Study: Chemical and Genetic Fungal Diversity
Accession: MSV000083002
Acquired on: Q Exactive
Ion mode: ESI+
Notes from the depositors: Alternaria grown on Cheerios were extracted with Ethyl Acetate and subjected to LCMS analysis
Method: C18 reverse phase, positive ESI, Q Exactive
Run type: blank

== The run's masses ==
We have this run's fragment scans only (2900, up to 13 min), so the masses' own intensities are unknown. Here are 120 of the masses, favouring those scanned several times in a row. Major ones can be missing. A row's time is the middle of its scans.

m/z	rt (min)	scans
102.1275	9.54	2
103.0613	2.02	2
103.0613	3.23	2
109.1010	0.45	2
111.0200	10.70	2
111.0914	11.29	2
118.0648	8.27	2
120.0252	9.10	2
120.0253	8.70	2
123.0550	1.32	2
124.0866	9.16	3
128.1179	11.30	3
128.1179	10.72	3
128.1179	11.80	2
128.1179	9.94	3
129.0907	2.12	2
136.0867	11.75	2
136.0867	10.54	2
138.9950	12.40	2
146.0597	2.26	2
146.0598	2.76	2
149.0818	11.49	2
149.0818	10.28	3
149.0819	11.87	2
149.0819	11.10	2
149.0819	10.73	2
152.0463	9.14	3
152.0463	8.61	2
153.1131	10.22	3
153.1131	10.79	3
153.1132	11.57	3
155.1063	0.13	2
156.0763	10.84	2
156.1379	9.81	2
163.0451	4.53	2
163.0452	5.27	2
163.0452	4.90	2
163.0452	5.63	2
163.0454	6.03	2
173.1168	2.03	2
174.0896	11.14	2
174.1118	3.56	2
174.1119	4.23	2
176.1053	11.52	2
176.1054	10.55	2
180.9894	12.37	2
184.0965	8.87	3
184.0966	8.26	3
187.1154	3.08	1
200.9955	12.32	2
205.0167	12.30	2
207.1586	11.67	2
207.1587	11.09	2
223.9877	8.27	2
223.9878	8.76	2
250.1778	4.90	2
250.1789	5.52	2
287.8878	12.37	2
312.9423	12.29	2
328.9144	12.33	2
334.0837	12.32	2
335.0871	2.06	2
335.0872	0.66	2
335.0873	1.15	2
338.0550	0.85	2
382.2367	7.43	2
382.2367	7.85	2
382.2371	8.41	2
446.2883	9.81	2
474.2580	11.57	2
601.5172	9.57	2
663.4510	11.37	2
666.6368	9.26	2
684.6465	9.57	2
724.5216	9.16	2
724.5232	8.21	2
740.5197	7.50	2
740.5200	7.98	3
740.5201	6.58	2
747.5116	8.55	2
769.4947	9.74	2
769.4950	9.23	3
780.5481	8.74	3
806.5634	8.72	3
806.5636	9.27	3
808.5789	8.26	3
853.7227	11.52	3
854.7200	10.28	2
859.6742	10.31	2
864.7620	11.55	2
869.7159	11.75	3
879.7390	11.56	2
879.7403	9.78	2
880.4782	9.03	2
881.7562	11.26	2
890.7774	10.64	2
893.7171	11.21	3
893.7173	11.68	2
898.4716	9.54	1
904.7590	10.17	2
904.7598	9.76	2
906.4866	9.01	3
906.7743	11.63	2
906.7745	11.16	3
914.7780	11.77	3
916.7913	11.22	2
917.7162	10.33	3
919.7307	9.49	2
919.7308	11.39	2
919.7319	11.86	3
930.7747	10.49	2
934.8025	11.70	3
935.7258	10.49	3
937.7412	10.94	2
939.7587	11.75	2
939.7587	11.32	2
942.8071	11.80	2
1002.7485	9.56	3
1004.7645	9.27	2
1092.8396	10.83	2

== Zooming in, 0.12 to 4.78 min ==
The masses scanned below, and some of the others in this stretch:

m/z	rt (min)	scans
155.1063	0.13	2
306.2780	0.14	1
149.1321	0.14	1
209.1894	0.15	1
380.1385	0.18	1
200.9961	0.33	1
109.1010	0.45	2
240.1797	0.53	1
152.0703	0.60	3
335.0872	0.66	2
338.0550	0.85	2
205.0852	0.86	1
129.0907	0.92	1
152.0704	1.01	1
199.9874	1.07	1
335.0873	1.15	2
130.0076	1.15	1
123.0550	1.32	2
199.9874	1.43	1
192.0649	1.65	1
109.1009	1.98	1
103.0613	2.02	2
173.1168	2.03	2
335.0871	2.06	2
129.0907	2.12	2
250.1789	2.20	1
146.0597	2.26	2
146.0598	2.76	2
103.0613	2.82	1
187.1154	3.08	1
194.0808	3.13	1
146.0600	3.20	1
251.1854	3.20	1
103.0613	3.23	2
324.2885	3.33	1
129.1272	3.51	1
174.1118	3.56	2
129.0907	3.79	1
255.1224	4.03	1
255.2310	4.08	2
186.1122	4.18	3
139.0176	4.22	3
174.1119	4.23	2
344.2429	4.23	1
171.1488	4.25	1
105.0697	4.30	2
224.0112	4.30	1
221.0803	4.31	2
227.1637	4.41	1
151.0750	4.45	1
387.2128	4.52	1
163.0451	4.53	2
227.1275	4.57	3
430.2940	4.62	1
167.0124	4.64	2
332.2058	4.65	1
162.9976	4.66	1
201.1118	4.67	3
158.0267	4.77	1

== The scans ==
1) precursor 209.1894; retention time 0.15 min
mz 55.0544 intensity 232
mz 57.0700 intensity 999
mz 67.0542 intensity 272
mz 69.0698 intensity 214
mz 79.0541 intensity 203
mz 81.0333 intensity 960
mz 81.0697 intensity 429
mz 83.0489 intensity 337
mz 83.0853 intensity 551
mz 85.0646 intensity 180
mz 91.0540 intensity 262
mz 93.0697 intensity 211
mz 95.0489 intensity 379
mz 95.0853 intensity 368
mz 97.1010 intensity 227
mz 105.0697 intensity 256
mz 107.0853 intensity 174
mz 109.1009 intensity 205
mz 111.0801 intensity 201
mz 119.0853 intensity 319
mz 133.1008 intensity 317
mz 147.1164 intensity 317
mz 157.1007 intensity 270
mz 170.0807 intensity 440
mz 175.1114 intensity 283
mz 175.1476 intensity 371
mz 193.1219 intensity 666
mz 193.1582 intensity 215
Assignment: Fragments with one fitting formula: 95.0489 C6H7O+, 83.0853 C6H11+, 81.0697 C6H9+, 81.0333 C5H5O+, 57.0700 C4H9+. No formula scored well. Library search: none.

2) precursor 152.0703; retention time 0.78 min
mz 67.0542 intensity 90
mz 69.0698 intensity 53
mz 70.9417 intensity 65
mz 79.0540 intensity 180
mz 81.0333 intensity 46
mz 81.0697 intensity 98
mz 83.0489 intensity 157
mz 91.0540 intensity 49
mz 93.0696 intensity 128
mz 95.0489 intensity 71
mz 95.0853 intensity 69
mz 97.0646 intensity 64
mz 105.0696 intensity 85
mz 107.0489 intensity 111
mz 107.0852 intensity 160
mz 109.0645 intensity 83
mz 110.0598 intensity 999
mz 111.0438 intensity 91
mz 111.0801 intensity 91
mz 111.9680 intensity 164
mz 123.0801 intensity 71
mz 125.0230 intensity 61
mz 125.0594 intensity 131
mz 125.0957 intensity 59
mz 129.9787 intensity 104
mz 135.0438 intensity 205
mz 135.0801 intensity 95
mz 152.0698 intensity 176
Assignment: Peaks explained: 135.0438 C8H7O2+, 110.0598 C6H8NO+, 79.0540 C6H7+. The ion is C8H10NO2+.

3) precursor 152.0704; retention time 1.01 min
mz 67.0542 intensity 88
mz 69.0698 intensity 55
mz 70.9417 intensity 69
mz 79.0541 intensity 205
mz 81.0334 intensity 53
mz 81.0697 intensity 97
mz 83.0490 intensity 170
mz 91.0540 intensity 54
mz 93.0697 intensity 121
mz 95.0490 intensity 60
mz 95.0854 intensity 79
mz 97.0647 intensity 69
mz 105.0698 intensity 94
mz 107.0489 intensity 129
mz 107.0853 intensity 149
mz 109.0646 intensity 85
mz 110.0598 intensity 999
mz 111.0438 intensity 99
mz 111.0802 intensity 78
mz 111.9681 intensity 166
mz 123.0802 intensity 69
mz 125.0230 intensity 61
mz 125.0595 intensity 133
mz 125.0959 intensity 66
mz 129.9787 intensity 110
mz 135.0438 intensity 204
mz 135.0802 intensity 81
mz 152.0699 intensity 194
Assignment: Precursor loses NH3 to 135.0438, HCN to 125.0595, C2H2O to 110.0598, CH3NO to 107.0489. C8H10NO2+; most likely C8H9NO2 as [M+H]+. No structure assigned.
Possible structures for C8H9NO2 [M+H]+ (probability):
  Acetaminophen, CC(=O)Nc1ccc(O)cc1, p=0.11
  4-(furan-3-yl)pyrrolidin-2-one, O=C1CC(c2ccoc2)CN1, p=0.03
  4-(3-methylfuran-2-yl)azetidin-2-one, Cc1ccoc1C1CC(=O)N1, p=0.03
  something else, p=0.83

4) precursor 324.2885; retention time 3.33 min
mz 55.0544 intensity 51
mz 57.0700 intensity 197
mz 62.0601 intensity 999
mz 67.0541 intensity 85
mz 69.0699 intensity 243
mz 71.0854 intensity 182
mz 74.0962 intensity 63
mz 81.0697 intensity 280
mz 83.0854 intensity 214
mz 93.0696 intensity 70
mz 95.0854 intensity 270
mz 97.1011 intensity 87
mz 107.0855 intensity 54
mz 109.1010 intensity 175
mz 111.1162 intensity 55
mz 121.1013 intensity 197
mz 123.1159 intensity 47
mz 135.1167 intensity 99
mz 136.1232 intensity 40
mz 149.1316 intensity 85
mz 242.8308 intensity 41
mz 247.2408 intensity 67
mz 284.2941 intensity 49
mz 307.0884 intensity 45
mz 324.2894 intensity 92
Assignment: Fragment formulas: 95.0854 C7H11+, 81.0697 C6H9+, 69.0699 C5H9+, 62.0601 C2H8NO+. A weak lead: NAE 18:2, C20H37NO2, [M+H]+.

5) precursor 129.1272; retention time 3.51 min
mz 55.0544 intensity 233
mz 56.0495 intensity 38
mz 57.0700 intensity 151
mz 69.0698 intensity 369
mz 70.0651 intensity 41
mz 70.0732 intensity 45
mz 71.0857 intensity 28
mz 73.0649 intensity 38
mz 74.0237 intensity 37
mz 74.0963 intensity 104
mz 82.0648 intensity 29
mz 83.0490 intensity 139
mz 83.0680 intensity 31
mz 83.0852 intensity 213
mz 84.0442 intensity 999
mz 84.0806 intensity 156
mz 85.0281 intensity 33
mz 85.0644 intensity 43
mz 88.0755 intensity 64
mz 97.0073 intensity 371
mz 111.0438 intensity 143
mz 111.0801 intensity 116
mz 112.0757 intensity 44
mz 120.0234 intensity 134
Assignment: Precursor loses C2H6O to 83.0852. Fragments with one fitting formula: 84.0806 C5H10N+, 83.0852 C6H11+, 69.0698 C5H9+, 57.0700 C4H9+, 55.0544 C4H7+. No formula scored well. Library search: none.

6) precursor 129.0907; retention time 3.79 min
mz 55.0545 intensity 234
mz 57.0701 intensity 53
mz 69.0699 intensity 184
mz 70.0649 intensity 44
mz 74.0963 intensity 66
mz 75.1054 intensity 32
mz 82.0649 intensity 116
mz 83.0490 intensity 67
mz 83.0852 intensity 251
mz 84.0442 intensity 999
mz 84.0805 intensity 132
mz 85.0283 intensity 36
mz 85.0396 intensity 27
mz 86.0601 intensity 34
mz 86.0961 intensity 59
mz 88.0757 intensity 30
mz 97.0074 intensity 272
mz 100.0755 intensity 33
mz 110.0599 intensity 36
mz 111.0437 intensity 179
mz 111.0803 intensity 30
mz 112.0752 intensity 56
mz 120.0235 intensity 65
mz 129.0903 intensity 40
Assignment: Precursor loses CH2O2 to 83.0852, C2H4O2 to 69.0699. Fragments with one fitting formula: 84.0805 C5H10N+, 84.0442 C4H6NO+, 83.0852 C6H11+, 69.0699 C5H9+, 55.0545 C4H7+. No formula scored well. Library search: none.

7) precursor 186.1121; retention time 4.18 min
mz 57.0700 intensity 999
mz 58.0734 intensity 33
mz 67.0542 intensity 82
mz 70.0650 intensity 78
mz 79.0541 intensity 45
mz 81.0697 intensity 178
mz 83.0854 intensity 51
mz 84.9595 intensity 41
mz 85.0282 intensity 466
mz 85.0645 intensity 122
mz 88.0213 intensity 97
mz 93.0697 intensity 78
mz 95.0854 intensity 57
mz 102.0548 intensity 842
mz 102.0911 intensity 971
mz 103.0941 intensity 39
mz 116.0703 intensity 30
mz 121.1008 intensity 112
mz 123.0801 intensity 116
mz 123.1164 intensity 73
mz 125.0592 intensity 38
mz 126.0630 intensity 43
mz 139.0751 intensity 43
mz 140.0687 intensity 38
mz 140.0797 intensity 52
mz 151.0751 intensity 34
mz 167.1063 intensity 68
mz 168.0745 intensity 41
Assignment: Precursor loses C5H7NO3 to 57.0700. C9H16NO3+; most likely C9H15NO3 as [M+H]+. No structure assigned.
Possible structures for C9H15NO3 [M+H]+ (probability):
  CC(=O)CC(=O)NC(=O)CC(C)C (in silico), p=0.07
  2-methyl-N-(3-oxobutanoyl)butanamide, CCC(C)C(=O)NC(=O)CC(C)=O, p=0.06
  N-(3-oxobutanoyl)pentanamide, CCCCC(=O)NC(=O)CC(C)=O, p=0.04
  something else, p=0.83

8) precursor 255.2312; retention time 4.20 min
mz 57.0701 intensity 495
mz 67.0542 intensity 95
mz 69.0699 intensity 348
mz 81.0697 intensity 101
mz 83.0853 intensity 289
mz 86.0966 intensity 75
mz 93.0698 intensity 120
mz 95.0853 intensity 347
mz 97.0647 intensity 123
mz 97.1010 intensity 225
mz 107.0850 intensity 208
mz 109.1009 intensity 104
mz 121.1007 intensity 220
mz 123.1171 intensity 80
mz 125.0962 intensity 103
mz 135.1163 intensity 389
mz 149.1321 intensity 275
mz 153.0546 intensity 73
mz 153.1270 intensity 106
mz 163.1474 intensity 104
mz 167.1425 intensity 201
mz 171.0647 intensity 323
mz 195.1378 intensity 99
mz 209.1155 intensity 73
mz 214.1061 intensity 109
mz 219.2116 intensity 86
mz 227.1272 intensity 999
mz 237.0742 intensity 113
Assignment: Assigned product ions: 135.1163 C10H15+, 95.0853 C7H11+, 69.0699 C5H9+, 57.0701 C4H9+. The ion is C16H31O2+.

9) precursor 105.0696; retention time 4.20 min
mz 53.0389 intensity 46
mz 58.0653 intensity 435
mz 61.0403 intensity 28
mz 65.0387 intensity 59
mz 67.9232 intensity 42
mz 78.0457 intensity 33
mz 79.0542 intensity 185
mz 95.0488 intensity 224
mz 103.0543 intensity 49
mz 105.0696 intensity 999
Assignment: The ion is C8H9+.

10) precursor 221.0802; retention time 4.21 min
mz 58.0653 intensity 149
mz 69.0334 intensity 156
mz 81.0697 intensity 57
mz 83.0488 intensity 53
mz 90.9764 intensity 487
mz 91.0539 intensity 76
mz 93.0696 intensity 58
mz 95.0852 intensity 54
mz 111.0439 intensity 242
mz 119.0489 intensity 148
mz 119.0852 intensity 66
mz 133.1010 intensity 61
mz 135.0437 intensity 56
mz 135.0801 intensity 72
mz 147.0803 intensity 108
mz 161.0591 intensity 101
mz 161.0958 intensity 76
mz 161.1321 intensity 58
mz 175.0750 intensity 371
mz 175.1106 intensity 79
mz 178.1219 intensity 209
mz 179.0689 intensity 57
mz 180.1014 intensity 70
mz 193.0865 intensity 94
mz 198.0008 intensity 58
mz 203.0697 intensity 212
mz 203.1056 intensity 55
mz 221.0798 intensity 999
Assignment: Precursor loses H2O to 203.0697, CH2O2 to 175.0750, C2H4O2 to 161.0591, C2H2O3 to 147.0803. Assigned product ions: 203.0697 C12H11O3+, 175.0750 C11H11O2+, 111.0439 C6H7O2+. The ion is C12H13O4+.

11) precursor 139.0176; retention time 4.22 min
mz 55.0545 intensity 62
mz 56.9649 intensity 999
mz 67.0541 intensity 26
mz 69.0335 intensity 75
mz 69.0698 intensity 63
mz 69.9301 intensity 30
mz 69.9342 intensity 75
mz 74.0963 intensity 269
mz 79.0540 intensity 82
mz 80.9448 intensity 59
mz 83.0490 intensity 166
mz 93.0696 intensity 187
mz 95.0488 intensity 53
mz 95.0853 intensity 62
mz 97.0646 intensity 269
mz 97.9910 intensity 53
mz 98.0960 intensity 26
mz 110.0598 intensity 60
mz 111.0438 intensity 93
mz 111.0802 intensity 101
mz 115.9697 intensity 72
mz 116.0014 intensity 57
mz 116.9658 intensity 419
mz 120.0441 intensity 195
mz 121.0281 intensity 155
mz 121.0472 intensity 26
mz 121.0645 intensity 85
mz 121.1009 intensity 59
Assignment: Reads as calcium adduct ion (CaC4H7N2O+). A better scan would help confirm this.

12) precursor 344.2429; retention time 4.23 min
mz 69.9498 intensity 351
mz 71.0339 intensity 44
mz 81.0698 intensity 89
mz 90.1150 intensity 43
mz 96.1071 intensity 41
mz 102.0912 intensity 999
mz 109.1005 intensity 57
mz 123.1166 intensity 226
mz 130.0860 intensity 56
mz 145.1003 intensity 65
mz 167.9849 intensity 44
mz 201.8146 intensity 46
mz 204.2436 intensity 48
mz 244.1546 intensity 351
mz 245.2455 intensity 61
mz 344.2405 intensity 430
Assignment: C18H34NO5+; most likely C18H33NO5 as [M+H]+. No structure assigned. A better scan would help confirm this.
Possible structures for C18H33NO5 [M+H]+ (probability):
  CCCOC(=O)CCC(=O)OC1CC(C)(C)N(CCO)C(C)(C)C1 (in silico), p=0.06
  CC(C)OC(=O)CCC(=O)OC1CC(C)(C)N(CCO)C(C)(C)C1 (in silico), p=0.04
  something else, p=0.90

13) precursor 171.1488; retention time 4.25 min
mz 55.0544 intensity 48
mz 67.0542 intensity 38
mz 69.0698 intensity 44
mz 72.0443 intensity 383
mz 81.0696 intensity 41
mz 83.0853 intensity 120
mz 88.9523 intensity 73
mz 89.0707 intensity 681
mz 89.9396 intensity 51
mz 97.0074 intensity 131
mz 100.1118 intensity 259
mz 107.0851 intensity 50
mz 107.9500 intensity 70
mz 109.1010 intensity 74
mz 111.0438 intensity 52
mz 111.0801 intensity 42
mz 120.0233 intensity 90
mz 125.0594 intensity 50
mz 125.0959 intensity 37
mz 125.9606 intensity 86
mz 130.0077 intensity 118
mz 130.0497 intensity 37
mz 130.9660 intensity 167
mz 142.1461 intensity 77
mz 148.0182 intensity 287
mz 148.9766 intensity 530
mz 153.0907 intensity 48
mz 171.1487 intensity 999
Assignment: C9H19N2O+; most likely C9H18N2O as [M+H]+. No structure assigned.

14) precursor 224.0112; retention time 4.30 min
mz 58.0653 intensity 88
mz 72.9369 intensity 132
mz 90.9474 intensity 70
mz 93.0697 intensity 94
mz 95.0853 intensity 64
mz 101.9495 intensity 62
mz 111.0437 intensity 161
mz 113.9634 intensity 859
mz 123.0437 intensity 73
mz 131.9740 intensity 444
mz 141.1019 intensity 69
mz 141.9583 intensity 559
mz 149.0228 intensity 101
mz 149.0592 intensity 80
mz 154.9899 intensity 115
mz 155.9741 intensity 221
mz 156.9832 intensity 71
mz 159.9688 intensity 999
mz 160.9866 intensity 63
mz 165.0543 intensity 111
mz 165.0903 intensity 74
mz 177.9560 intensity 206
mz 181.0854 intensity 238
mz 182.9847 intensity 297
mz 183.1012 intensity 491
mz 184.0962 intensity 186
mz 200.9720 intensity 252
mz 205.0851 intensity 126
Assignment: Reads as iron adduct ion (FeC7H10N3O2+).

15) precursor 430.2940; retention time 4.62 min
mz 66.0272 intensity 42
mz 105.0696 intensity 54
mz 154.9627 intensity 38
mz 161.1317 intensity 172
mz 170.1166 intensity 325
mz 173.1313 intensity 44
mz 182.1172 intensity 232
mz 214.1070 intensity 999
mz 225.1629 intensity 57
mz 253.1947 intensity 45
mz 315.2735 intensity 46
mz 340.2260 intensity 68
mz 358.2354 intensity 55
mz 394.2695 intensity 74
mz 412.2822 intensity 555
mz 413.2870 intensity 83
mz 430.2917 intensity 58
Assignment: Likely CCC(C)c1c(O)c(C(=O)C2C3C(C)CC(C)CC3C=CC2C2(C)OC2C)c(O)n1C (C26H39NO4, [M+H]+).
Possible structures for C26H39NO4 [M+H]+ (probability):
  CCC(C)c1c(O)c(C(=O)C2C3C(C)CC(C)CC3C=CC2C2(C)OC2C)c(O)n1C, p=0.71
  C=C(C(C)O)C1C=CC2CC(C)CC(C)C2C1C(O)=C1C(=O)C(C(C)CC)N(C)C1=O, p=0.08
  CC1=CC2CC(C)CC(C)C2C(C(=O)C2=C(O)C(C(C)C)N(C)C2=O)C1C1(C)OC1C, p=0.03
  something else, p=0.18

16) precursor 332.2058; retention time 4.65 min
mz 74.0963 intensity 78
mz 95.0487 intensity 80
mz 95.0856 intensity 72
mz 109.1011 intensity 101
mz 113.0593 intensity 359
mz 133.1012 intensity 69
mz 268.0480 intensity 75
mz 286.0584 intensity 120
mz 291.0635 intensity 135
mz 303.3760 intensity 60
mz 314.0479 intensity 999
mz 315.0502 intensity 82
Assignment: Tentative composition C16H30NO6+. A better scan would help confirm this.

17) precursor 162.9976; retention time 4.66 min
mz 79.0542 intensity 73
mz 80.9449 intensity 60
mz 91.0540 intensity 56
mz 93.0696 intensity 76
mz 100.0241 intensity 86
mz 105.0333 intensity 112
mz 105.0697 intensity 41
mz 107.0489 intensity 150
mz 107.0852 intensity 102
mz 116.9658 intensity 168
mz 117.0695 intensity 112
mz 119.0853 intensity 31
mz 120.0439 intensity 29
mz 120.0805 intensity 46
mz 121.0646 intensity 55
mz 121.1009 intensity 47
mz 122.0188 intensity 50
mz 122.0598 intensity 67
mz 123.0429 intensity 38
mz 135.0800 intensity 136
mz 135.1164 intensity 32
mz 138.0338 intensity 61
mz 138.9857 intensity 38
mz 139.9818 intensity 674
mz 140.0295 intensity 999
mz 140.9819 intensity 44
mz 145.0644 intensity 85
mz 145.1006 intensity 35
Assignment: No formula scored well. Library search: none.

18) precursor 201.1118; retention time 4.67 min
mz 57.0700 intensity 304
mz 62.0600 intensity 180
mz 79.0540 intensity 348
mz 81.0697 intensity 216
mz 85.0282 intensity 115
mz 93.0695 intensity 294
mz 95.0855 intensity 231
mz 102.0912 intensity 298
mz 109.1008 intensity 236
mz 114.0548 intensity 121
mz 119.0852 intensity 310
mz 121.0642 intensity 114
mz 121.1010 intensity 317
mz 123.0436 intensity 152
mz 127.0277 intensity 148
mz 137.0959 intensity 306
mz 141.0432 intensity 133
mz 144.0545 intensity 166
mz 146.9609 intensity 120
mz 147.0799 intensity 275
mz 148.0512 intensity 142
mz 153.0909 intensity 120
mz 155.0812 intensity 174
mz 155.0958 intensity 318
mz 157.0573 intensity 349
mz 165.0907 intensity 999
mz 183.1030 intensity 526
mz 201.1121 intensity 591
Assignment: Precursor loses 2 H2O to 165.0907, 3 H2O to 147.0799, CH2O2 + H2O to 137.0959. C10H17O4+; most likely C10H16O4 as [M+H]+. No structure assigned.

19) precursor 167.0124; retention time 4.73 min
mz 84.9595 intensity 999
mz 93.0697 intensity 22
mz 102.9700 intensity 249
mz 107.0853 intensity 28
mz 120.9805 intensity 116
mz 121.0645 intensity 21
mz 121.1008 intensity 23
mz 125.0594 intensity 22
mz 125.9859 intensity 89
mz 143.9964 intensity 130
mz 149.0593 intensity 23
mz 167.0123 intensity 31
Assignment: Reads as inorganic or metal-containing ion.

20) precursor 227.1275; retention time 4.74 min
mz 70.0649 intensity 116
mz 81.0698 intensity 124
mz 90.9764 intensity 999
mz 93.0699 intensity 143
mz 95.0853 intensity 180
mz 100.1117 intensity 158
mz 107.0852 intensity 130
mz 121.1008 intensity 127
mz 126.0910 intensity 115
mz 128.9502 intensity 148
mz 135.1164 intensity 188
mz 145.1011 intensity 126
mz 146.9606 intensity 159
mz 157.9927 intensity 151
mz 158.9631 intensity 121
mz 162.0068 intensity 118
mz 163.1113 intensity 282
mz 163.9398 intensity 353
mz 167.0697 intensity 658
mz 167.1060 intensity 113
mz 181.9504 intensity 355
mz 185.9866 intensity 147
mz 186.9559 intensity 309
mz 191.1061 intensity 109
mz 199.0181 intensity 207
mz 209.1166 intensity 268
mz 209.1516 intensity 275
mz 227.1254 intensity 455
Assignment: Precursor loses H2O to 209.1166, CH2O2 + H2O to 163.1113, C5H8O4 to 95.0853, C6H10O4 to 81.0698. Fragments with one fitting formula: 163.1113 C11H15O+, 135.1164 C10H15+, 107.0852 C8H11+, 95.0853 C7H11+, 93.0699 C7H9+. No formula scored well. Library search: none.

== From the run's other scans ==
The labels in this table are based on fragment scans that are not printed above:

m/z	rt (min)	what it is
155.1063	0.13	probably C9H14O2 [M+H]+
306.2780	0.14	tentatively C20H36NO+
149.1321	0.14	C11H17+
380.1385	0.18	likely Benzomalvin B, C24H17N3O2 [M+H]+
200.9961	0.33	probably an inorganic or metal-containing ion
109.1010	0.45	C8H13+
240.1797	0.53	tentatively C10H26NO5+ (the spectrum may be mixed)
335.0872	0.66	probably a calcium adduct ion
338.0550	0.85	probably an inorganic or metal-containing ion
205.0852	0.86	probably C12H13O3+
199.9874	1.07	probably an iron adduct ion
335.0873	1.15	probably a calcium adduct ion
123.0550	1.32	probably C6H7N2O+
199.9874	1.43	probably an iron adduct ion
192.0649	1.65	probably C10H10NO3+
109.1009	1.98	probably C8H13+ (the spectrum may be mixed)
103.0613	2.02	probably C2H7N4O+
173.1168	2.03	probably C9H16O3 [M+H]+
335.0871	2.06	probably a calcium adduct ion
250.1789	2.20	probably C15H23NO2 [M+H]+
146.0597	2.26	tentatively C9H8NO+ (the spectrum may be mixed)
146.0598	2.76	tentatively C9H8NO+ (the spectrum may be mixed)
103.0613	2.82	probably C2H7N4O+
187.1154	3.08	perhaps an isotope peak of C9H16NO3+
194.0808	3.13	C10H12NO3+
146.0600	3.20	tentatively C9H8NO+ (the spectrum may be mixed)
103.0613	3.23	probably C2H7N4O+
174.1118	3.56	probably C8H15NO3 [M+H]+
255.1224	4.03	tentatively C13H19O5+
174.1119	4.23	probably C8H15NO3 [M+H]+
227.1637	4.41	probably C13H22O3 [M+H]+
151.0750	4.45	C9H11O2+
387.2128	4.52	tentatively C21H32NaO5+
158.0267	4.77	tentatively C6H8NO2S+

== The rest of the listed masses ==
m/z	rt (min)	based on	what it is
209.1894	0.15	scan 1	not assigned
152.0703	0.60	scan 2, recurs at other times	C8H10NO2+ (perhaps background, or a peak's tail)
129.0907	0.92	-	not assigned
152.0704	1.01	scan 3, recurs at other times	probably C8H9NO2 [M+H]+ (perhaps background, or a peak's tail)
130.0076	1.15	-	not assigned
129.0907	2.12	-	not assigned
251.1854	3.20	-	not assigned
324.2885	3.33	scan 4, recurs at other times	tentatively NAE 18:2, C20H37NO2 [M+H]+ (perhaps background, or a peak's tail)
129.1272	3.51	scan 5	not assigned
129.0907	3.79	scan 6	not assigned
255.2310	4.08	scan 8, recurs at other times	C16H31O2+ (perhaps background, or a peak's tail)
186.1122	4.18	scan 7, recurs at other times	probably C9H15NO3 [M+H]+ (perhaps background, or a peak's tail)
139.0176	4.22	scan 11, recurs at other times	probably a calcium adduct ion (perhaps background, or a peak's tail)
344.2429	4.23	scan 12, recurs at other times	probably C18H33NO5 [M+H]+ (perhaps background, or a peak's tail)
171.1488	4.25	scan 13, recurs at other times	probably C9H18N2O [M+H]+ (perhaps background, or a peak's tail)
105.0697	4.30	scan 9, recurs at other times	probably C8H9+ (perhaps background, or a peak's tail)
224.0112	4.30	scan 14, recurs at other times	probably an iron adduct ion (perhaps background, or a peak's tail)
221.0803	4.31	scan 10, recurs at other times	C12H13O4+ (perhaps background, or a peak's tail)
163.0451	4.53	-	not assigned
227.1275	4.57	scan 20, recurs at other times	not assigned (perhaps background, or a peak's tail)
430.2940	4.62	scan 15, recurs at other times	likely CCC(C)c1c(O)c(C(=O)C2C3C(C)CC(C)CC3C=CC2C2(C)OC2C)c(O)n1C, C26H39NO4 [M+H]+ (perhaps background, or a peak's tail)
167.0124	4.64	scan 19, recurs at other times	probably an inorganic or metal-containing ion (perhaps background, or a peak's tail)
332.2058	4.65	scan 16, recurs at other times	tentatively C16H30NO6+ (perhaps background, or a peak's tail)
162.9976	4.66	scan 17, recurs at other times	not assigned (perhaps background, or a peak's tail)
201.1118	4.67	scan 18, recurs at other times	probably C10H16O4 [M+H]+ (perhaps background, or a peak's tail)